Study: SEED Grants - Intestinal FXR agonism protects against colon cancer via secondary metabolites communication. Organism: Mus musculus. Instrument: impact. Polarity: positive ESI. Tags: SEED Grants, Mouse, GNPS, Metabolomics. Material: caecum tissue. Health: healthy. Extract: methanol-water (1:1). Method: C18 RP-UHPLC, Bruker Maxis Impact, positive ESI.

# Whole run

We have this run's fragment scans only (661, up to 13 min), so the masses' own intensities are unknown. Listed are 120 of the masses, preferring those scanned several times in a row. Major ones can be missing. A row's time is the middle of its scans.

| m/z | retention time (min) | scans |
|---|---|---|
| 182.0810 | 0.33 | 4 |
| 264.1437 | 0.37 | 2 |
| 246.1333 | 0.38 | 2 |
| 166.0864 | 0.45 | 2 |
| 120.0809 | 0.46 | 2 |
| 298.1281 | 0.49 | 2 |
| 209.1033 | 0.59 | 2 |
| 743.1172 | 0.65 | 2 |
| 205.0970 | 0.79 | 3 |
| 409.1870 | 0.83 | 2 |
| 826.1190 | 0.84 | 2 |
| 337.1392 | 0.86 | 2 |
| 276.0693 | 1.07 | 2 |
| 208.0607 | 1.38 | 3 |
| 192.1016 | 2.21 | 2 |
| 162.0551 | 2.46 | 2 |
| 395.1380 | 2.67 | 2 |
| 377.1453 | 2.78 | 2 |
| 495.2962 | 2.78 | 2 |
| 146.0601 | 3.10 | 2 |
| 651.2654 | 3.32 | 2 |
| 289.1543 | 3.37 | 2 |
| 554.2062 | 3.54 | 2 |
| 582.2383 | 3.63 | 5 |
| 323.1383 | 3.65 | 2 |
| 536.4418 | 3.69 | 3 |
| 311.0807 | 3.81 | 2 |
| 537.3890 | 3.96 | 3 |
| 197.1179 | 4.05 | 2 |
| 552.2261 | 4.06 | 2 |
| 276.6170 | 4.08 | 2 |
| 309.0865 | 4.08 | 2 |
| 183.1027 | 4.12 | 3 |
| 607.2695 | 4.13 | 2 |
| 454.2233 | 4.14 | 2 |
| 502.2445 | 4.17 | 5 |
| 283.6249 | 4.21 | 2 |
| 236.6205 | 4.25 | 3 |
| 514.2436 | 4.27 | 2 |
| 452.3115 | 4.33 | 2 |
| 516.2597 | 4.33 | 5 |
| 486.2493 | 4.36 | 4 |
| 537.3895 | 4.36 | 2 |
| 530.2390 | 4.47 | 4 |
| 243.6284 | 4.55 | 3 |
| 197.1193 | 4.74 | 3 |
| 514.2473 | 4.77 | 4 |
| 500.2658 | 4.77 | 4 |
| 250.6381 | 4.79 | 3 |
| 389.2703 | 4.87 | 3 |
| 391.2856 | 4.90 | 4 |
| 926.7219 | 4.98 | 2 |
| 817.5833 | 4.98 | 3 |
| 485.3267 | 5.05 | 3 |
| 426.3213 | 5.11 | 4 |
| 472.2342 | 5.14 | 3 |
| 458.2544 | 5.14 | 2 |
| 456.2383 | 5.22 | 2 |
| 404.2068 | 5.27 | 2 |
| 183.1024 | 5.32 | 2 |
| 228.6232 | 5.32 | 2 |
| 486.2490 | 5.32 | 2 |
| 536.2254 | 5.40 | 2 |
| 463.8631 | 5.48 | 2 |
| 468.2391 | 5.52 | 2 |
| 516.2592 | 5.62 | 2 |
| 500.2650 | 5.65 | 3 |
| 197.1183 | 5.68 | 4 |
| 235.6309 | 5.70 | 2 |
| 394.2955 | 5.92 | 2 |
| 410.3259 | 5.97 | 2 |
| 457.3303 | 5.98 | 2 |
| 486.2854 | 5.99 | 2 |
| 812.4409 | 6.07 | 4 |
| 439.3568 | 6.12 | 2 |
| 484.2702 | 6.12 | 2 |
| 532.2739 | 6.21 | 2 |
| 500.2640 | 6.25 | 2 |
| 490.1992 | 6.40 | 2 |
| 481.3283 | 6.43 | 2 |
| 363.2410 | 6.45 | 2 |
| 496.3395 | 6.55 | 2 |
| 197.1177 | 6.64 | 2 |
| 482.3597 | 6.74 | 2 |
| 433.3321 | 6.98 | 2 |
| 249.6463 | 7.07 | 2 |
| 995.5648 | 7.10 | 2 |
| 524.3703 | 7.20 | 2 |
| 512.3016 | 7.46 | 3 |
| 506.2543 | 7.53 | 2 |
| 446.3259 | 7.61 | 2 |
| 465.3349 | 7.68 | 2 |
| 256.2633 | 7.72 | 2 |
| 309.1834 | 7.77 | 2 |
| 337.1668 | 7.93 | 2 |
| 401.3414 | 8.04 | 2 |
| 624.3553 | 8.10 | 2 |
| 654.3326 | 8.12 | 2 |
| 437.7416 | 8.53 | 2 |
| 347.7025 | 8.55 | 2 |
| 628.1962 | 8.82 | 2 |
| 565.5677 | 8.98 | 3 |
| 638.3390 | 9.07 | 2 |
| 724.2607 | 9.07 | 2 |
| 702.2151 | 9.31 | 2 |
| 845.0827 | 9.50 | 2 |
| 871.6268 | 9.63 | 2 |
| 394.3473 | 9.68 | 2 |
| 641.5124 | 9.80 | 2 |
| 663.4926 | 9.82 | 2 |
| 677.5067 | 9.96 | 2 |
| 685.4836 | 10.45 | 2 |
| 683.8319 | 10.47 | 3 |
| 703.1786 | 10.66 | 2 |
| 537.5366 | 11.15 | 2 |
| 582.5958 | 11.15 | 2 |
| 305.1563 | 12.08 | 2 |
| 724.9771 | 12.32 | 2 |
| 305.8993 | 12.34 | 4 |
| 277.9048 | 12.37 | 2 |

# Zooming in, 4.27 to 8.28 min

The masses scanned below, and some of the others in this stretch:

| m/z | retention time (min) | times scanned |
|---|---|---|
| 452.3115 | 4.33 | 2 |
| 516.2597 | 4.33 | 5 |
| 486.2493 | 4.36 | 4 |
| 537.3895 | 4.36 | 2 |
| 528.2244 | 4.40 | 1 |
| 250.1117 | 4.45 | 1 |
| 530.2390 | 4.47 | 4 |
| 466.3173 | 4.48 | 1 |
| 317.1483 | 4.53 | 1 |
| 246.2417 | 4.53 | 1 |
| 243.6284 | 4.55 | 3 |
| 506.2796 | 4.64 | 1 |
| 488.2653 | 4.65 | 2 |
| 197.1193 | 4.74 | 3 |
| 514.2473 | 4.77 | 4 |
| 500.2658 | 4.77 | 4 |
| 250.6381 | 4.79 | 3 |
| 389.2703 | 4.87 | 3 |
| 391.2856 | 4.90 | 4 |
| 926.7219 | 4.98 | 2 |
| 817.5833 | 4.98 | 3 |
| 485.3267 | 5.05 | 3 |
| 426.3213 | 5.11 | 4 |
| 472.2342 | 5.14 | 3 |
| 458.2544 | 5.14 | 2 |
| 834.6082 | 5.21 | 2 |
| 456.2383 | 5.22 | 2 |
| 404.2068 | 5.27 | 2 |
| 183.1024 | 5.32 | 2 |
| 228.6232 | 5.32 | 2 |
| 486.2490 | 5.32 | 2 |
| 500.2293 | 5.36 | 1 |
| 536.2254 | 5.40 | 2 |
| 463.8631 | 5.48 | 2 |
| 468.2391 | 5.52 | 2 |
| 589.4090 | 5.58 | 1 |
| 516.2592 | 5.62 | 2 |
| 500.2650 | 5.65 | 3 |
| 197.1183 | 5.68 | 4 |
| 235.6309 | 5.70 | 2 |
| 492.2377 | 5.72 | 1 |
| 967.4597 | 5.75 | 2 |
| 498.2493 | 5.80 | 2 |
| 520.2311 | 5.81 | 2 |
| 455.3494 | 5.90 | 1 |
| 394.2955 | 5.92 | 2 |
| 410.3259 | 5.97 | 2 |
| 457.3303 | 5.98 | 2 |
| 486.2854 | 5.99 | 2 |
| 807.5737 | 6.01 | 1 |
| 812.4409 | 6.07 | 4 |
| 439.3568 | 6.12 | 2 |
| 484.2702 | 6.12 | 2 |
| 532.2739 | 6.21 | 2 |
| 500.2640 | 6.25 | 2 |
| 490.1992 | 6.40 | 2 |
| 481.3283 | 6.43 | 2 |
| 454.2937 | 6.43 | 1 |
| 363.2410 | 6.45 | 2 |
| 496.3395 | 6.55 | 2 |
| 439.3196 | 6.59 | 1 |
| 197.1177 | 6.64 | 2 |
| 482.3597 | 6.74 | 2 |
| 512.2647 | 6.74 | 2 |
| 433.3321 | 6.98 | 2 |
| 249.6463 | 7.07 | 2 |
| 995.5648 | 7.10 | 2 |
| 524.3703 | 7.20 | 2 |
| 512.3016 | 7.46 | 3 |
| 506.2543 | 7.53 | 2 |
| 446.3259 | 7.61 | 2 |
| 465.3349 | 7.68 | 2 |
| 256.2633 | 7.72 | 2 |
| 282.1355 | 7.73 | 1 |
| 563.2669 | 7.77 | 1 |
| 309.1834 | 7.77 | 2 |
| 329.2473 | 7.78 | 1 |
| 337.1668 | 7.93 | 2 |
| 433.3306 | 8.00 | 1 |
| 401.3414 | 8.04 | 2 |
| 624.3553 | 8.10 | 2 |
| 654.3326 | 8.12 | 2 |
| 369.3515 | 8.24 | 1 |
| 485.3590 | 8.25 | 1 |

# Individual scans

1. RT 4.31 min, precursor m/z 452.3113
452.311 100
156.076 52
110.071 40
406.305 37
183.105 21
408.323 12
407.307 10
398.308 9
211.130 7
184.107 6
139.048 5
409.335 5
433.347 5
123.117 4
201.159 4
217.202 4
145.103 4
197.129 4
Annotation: C24H42N3O5+; most likely C24H41N3O5 as [M+H]+. No structure assigned.
Fragment ions: 110.071 C5H8N3+ | 123.117 C9H15+ | 156.076 C6H10N3O2+ | 183.105 C13H13N+• | 197.129 C10H17N2O2+ | 201.159 C10H21N2O2+ | 408.323 C23H42N3O3+ loss of CO2 | 452.311 C24H42N3O5+ (precursor)
Chance of each structure for C24H41N3O5 [M+H]+: O=C(O)CCCCCCCCCCCCCCCCC(=O)NC(Cc1cnc[nH]1)C(=O)O (in silico): 12% | other: 88%

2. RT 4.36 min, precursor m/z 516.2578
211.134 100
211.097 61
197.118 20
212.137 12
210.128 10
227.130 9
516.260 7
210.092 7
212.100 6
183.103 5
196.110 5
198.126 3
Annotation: Tentative composition C28H38NO8+. A better scan would help confirm this.
Fragment ions: 197.118 C11H17O3+ | 210.092 C14H12NO+ | 210.128 C15H16N+ | 211.097 C11H15O4+ | 211.134 C12H19O3+ | 516.260 C28H38NO8+ (precursor)

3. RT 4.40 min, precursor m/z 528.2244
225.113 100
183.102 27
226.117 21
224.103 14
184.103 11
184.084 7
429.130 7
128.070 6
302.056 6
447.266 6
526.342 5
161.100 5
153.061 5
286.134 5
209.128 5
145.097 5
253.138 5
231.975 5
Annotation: Tentative composition C29H30N5O5+.
Fragment ions: 128.070 C6H10NO2+ | 145.097 C6H13N2O2+ | 183.102 C10H15O3+ | 209.128 C11H17N2O2+ | 224.103 C10H14N3O3+ | 286.134 C19H16N3+

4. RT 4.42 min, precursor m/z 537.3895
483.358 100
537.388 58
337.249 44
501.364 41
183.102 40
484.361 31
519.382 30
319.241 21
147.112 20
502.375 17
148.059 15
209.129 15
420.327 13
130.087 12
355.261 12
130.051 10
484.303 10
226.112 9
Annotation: Likely Lys-CA, CC(CCC(=O)NC(CCCCN)C(=O)O)C1CCC2C3C(O)CC4CC(O)CCC4(C)C3CC(O)C12C or a close isomer (C30H52N2O6, [M+H]+). Class: Steroids and steroid derivatives.
Fragment ions: 130.051 C5H8NO3+ | 130.087 C6H12NO2+ | 147.112 C6H15N2O2+ | 148.059 C5H10NO4+ | 183.102 C10H15O3+ | 209.129 C11H17N2O2+ | 337.249 C19H33N2O3+ | 420.327 C29H42NO+ | 483.358 C30H47N2O3+ loss of 3 H2O | 502.375 C30H50N2O4+• | 537.388 C30H53N2O6+ (precursor)
Chance of each structure for C30H52N2O6 [M+H]+: Lys-CA, CC(CCC(=O)NC(CCCCN)C(=O)O)C1CCC2C3C(O)CC4CC(O)CCC4(C)C3CC(O)C12C: 21% | CC(CCC(=O)NC(CCCCN)C(=O)O)C1C(O)CC2C3C(O)CC4CC(O)CCC4(C)C3CCC21C (in silico): 4% | other: 75%

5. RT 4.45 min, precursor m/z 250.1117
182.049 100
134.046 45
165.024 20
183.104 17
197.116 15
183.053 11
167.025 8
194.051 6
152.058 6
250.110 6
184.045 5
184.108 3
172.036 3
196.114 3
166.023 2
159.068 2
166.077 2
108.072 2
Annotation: C11H16N5S+; most likely C11H15N5S as [M+H]+. No structure assigned. A better scan would help confirm this.
Fragment ions: 134.046 C5H4N5+ | 182.049 C6H8N5S+ loss of C5H8 | 250.110 C11H16N5S+ (precursor)
Chance of each structure for C11H15N5S [M+H]+: N-(3-methylbut-2-enyl)-2-methylsulfanyl-7H-purin-6-amine, CSc1nc(NCC=C(C)C)c2[nH]cnc2n1: 13% | other: 87%

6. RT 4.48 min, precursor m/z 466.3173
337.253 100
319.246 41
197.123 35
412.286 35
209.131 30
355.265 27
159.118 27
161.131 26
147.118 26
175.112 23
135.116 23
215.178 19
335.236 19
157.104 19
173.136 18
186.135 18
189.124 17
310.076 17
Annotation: The ion is C26H44NO6+.

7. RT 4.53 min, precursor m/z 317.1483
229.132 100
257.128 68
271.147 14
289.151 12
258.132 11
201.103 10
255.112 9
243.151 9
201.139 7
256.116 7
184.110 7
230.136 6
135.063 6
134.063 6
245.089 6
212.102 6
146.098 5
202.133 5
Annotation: The ion is C17H21N2O4+. A better scan would help confirm this.

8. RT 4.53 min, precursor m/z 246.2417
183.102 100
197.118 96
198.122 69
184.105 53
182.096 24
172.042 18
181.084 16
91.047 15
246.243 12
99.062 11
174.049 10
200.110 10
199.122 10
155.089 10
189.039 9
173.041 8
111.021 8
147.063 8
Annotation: Tentative composition C14H32NO2+. A better scan would help confirm this. Some main peaks are unassigned, so the spectrum may be mixed.

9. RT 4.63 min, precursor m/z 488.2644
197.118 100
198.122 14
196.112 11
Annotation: Tentative composition C27H38NO7+. A better scan would help confirm this.

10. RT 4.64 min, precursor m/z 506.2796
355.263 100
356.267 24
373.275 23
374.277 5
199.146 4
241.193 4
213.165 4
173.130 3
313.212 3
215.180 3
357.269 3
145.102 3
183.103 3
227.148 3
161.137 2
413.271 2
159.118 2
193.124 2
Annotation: Tentative composition C24H44NO8S+. A better scan would help confirm this.

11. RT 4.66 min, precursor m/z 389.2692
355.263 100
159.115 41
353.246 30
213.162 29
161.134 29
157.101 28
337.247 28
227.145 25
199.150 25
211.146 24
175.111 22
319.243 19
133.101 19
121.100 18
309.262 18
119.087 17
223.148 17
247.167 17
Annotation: The ion is C24H37O4+. A better scan would help confirm this.

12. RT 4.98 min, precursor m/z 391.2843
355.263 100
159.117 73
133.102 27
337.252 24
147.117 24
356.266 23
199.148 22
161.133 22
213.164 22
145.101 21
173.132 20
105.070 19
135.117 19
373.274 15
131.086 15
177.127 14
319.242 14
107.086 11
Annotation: The ion is C24H39O4+. Class: Steroids and steroid derivatives.
Fragment ions: 105.070 C8H9+ | 107.086 C8H11+ | 131.086 C10H11+ | 133.102 C10H13+ | 135.117 C10H15+ | 145.101 C11H13+ | 147.117 C11H15+ | 159.117 C12H15+ | 161.133 C12H17+ | 173.132 C13H17+ | 177.127 C12H17O+ | 199.148 C15H19+ | 213.164 C16H21+ | 319.242 C24H31+ | 337.252 C24H33O+ loss of 3 H2O | 355.263 C24H35O2+ loss of 2 H2O | 373.274 C24H37O3+ loss of H2O

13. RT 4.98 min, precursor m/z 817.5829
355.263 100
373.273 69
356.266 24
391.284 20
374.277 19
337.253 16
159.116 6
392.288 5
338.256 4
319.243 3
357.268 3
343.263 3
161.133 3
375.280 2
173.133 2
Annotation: The ion is C48H81O10+. Class: Steroids and steroid derivatives.
Fragment ions: 159.116 C12H15+ | 337.253 C24H33O+ | 355.263 C24H35O2+ | 373.273 C24H37O3+ | 391.284 C24H39O4+

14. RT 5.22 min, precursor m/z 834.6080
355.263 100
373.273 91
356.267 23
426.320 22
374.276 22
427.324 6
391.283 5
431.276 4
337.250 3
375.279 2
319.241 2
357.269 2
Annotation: The ion is C48H84NO10+. Class: Steroids and steroid derivatives.
Fragment ions: 355.263 C24H35O2+ | 373.273 C24H37O3+ | 391.283 C24H39O4+ | 426.320 C24H44NO5+

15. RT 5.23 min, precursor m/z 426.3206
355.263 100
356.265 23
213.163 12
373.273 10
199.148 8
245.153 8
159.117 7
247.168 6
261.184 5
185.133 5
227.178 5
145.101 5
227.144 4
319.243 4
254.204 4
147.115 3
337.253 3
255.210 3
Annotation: cholic acid, CC(CCC(=O)O)C1CCC2C3C(O)CC4CC(O)CCC4(C)C3CC(O)C12C or a close isomer (C24H40O5, [M+NH4]+).
Fragment ions: 145.101 C11H13+ | 159.117 C12H15+ | 185.133 C14H17+ | 199.148 C15H19+ | 227.144 C16H19O+ | 355.263 C24H35O2+ | 373.273 C24H37O3+ loss of 2 H2O + NH3
Chance of each structure for C24H40O5 [M+NH4]+: cholic acid, CC(CCC(=O)O)C1CCC2C3C(O)CC4CC(O)CCC4(C)C3CC(O)C12C: 45% | Muricholic acid, CC(CCC(=O)O)C1CCC2C3C(O)C(O)C4CC(O)CCC4(C)C3CCC12C: 10% | CC(CCC(=O)O)C1C(O)CC2C3C(O)CC4CCCCC4(C)C3CC(O)C21C: 7% | CC(CCC(=O)O)C1CC(O)C2C3CCC4CC(O)CCC4(C)C3C(O)CC12C: 5% | 1,3,12-Trihydroxycholan-24-oic acid, CC(CCC(=O)O)C1CCC2C3CCC4CC(O)CC(O)C4(C)C3CC(O)C12C: 4% | other: 29%

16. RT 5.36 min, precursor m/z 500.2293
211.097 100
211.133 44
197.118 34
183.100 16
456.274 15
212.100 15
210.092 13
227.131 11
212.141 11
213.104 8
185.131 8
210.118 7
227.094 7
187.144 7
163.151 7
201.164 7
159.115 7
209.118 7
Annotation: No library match. No formula scored well.

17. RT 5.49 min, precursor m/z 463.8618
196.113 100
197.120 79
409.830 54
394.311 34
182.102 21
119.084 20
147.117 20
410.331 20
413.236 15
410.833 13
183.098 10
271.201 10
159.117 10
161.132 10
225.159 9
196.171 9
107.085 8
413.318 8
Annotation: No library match. No formula scored well. Neutral losses: 3 H2O to 409.830. By mass alone: 159.117 C12H15+, 147.117 C11H15+.

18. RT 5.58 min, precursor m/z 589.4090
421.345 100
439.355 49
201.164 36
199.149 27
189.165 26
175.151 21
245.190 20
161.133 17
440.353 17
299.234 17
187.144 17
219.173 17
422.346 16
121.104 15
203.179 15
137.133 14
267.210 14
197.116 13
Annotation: C35H57O7+; most likely C35H56O7 as [M+H]+. No structure assigned.

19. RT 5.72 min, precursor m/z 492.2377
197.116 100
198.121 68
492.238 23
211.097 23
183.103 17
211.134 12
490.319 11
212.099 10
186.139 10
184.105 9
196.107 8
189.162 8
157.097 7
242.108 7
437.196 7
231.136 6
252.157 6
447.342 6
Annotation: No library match. No formula scored well. By mass alone: 157.097 C7H13N2O2+.

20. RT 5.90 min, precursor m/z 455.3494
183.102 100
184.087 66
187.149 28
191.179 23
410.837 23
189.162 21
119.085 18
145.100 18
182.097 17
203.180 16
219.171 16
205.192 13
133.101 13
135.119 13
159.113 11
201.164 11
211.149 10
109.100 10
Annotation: Tentative composition C28H48NaO3+.
Fragment ions: 109.100 C8H13+ | 119.085 C9H11+ | 133.101 C10H13+ | 145.100 C11H13+ | 183.102 C10H15O3+ | 187.149 C14H19+ | 191.179 C14H23+ | 201.164 C15H21+ | 203.180 C15H23+ | 219.171 C13H24NaO+

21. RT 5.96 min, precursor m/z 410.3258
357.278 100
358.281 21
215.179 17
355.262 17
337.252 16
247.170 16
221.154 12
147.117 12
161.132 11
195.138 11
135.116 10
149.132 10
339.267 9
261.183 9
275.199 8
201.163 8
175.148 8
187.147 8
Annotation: Likely ChenoDeoxyCholic acid, CC(CCC(=O)O)C1CCC2C3C(O)CC4CC(O)CCC4(C)C3CCC12C or a close isomer (C24H40O4, [M+NH4]+). Class: Steroids and steroid derivatives.
Fragment ions: 135.116 C10H15+ | 147.117 C11H15+ | 149.132 C11H17+ | 161.132 C12H17+ | 175.148 C13H19+ | 187.147 C14H19+ | 195.138 C12H19O2+ | 201.163 C15H21+ | 215.179 C16H23+ | 221.154 C14H21O2+ | 357.278 C24H37O2+ loss of 2 H2O + NH3

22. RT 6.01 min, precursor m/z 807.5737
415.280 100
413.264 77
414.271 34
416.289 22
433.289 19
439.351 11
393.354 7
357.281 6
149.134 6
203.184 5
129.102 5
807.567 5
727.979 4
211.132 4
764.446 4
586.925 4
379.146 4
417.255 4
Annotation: Appears at about the same time as scan 21, and the two masses fit one molecule, C24H40O4, as [M+NH4]+ there and [2M+Na]+ here. That would make the ion C48H80NaO8+.

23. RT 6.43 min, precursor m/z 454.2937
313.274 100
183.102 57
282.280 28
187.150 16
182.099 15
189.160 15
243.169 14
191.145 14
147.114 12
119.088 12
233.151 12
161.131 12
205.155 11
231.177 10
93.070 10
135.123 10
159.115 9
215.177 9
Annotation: [M+H]+ of LPE 16:0, C21H44NO7P (rule-based lipid annotation).
Fragment ions: 93.070 C7H9+ | 183.102 C10H15O3+ | 282.280 C18H36NO+ | 313.274 C19H37O3+

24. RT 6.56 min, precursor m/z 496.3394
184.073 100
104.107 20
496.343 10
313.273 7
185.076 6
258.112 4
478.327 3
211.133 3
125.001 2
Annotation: Lipid: LPC 16:0 (C24H50NO7P, [M+H]+). The spectrum gives chain length, not branching or attachment site.
Fragment ions: 104.107 C5H14NO+ | 184.073 C5H15NO4P+ | 313.273 C19H37O3+ | 496.343 C24H51NO7P+ (precursor)

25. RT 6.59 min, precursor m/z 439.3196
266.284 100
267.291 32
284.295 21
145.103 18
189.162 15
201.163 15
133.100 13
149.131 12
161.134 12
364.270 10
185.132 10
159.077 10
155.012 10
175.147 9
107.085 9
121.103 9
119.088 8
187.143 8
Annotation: Tentative composition C29H43O3+. A better scan would help confirm this.

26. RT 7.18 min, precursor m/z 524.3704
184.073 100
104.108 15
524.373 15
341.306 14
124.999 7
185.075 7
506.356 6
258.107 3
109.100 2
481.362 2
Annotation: Lipid: LPC 18:0 (C26H54NO7P, [M+H]+).
Fragment ions: 124.999 C2H6O4P+ | 184.073 C5H15NO4P+ | 341.306 C21H41O3+ | 524.373 C26H55NO7P+ (precursor)

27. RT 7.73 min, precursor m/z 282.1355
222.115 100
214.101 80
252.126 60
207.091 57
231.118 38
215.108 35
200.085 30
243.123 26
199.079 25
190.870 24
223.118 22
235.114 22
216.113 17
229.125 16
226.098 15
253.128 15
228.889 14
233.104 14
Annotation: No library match. No formula scored well. Neutral losses: CH2O to 252.126, C2H4O2 to 222.115.

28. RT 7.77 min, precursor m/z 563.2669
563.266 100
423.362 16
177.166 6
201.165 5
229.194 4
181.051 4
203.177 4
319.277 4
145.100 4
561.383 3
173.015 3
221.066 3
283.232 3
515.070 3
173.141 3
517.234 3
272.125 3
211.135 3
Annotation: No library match. No formula scored well.

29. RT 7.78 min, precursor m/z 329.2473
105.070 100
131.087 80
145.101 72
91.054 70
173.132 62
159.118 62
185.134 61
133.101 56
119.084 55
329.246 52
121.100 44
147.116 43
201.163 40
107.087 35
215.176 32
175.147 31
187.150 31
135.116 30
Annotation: The ion is C22H33O2+.
Fragment ions: 91.054 C7H7+ | 105.070 C8H9+ | 121.100 C9H13+ | 133.101 C10H13+ | 135.116 C10H15+ | 145.101 C11H13+ | 147.116 C11H15+ | 173.132 C13H17+ | 175.147 C13H19+ | 201.163 C15H21+ | 329.246 C22H33O2+ (precursor)

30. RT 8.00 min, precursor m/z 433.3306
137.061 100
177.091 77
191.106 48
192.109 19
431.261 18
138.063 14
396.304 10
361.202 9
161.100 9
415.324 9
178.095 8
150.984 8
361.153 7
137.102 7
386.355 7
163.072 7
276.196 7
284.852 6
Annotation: C27H45O4+; most likely C27H44O4 as [M+H]+. No structure assigned.

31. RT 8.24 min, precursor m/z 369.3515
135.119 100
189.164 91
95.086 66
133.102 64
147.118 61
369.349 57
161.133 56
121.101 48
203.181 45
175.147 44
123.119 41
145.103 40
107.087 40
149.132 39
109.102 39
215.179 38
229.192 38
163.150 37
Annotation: The ion is C27H45+. A better scan would help confirm this.

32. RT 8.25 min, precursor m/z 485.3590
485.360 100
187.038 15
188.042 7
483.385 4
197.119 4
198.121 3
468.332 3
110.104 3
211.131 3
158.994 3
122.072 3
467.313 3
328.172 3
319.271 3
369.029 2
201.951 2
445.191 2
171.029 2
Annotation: The ion is C29H50NaO4+. This ion alone may not settle the call.

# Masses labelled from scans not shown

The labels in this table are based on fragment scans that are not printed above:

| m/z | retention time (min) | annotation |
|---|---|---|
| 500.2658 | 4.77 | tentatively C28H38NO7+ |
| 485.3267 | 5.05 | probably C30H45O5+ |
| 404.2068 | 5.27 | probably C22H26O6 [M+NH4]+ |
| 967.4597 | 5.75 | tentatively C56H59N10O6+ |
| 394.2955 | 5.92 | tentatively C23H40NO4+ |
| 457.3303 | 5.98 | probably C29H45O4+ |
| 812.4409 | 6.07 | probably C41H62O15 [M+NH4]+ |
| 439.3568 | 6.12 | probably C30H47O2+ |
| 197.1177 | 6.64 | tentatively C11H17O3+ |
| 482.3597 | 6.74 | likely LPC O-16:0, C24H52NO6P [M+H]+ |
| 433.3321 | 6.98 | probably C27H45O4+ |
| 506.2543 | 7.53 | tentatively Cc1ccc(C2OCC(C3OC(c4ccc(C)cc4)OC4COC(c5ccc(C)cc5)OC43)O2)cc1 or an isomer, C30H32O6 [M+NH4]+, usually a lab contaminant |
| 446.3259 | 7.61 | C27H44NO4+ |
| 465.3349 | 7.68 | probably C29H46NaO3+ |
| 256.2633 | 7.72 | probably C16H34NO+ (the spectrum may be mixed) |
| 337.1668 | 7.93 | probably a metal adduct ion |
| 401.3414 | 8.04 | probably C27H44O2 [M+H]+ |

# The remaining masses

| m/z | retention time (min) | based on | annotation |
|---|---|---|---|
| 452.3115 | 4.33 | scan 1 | probably C24H41N3O5 [M+H]+ |
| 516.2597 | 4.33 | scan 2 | tentatively C28H38NO8+ |
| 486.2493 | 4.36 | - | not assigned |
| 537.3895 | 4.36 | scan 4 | likely Lys-CA or an isomer, C30H52N2O6 [M+H]+ |
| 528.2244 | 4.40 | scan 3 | tentatively C29H30N5O5+ |
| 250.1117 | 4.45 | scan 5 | probably C11H15N5S [M+H]+ |
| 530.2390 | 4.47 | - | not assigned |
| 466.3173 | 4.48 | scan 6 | probably C26H44NO6+ |
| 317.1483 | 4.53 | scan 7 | probably C17H21N2O4+ |
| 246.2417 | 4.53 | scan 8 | tentatively C14H32NO2+ (the spectrum may be mixed) |
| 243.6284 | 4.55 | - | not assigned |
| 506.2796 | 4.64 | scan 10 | tentatively C24H44NO8S+ |
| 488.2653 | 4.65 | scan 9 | tentatively C27H38NO7+ |
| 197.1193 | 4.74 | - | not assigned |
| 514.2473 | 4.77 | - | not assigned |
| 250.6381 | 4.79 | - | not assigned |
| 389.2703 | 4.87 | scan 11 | probably C24H37O4+ |
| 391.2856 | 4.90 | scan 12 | C24H39O4+ |
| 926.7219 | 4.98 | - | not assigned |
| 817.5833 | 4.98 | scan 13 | C48H81O10+ |
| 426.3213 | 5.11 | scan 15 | cholic acid or an isomer, C24H40O5 [M+NH4]+ |
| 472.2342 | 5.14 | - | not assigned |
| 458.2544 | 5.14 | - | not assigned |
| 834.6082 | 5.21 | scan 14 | C48H84NO10+ |
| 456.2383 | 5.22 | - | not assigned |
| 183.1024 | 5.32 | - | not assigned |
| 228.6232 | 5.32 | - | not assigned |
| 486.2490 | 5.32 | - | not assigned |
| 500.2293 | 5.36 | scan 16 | not assigned |
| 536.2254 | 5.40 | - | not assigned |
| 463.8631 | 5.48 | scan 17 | not assigned |
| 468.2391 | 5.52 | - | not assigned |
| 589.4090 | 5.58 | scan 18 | probably C35H56O7 [M+H]+ |
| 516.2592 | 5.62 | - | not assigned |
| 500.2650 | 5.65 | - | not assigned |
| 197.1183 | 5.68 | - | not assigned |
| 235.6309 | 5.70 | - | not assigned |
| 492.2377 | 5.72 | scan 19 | not assigned |
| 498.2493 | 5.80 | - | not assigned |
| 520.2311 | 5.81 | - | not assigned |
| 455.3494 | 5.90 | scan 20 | tentatively C28H48NaO3+ |
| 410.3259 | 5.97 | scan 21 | likely ChenoDeoxyCholic acid or an isomer, C24H40O4 [M+NH4]+ |
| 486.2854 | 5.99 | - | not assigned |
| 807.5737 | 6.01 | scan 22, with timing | probably [2M+Na]+ of the molecule that gives 410.3259 (likely ChenoDeoxyCholic acid or an isomer) |
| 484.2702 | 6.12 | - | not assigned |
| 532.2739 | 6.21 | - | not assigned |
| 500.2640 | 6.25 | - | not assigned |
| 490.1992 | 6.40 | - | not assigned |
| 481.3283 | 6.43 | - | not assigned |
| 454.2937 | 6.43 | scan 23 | LPE 16:0, C21H44NO7P [M+H]+ |
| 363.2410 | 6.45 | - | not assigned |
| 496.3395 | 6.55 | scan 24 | LPC 16:0, C24H50NO7P [M+H]+ |
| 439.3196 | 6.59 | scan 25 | tentatively C29H43O3+ |
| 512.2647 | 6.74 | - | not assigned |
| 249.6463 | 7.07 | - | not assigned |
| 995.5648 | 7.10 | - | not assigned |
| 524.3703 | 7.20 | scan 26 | LPC 18:0, C26H54NO7P [M+H]+ |
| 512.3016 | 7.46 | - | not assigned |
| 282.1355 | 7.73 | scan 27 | not assigned |
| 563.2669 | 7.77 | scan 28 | not assigned |
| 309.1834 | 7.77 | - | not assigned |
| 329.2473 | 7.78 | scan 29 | C22H33O2+ |
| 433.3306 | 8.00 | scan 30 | probably C27H44O4 [M+H]+ |
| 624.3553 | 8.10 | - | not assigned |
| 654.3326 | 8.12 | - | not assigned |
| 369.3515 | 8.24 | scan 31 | probably C27H45+ |
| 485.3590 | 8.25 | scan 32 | probably C29H50NaO4+ |

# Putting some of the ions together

- At 5.97 min, 2 masses probably come from one molecule, likely ChenoDeoxyCholic acid or an isomer (C24H40O4): 410.3259 [M+NH4]+ and 807.5737 [2M+Na]+.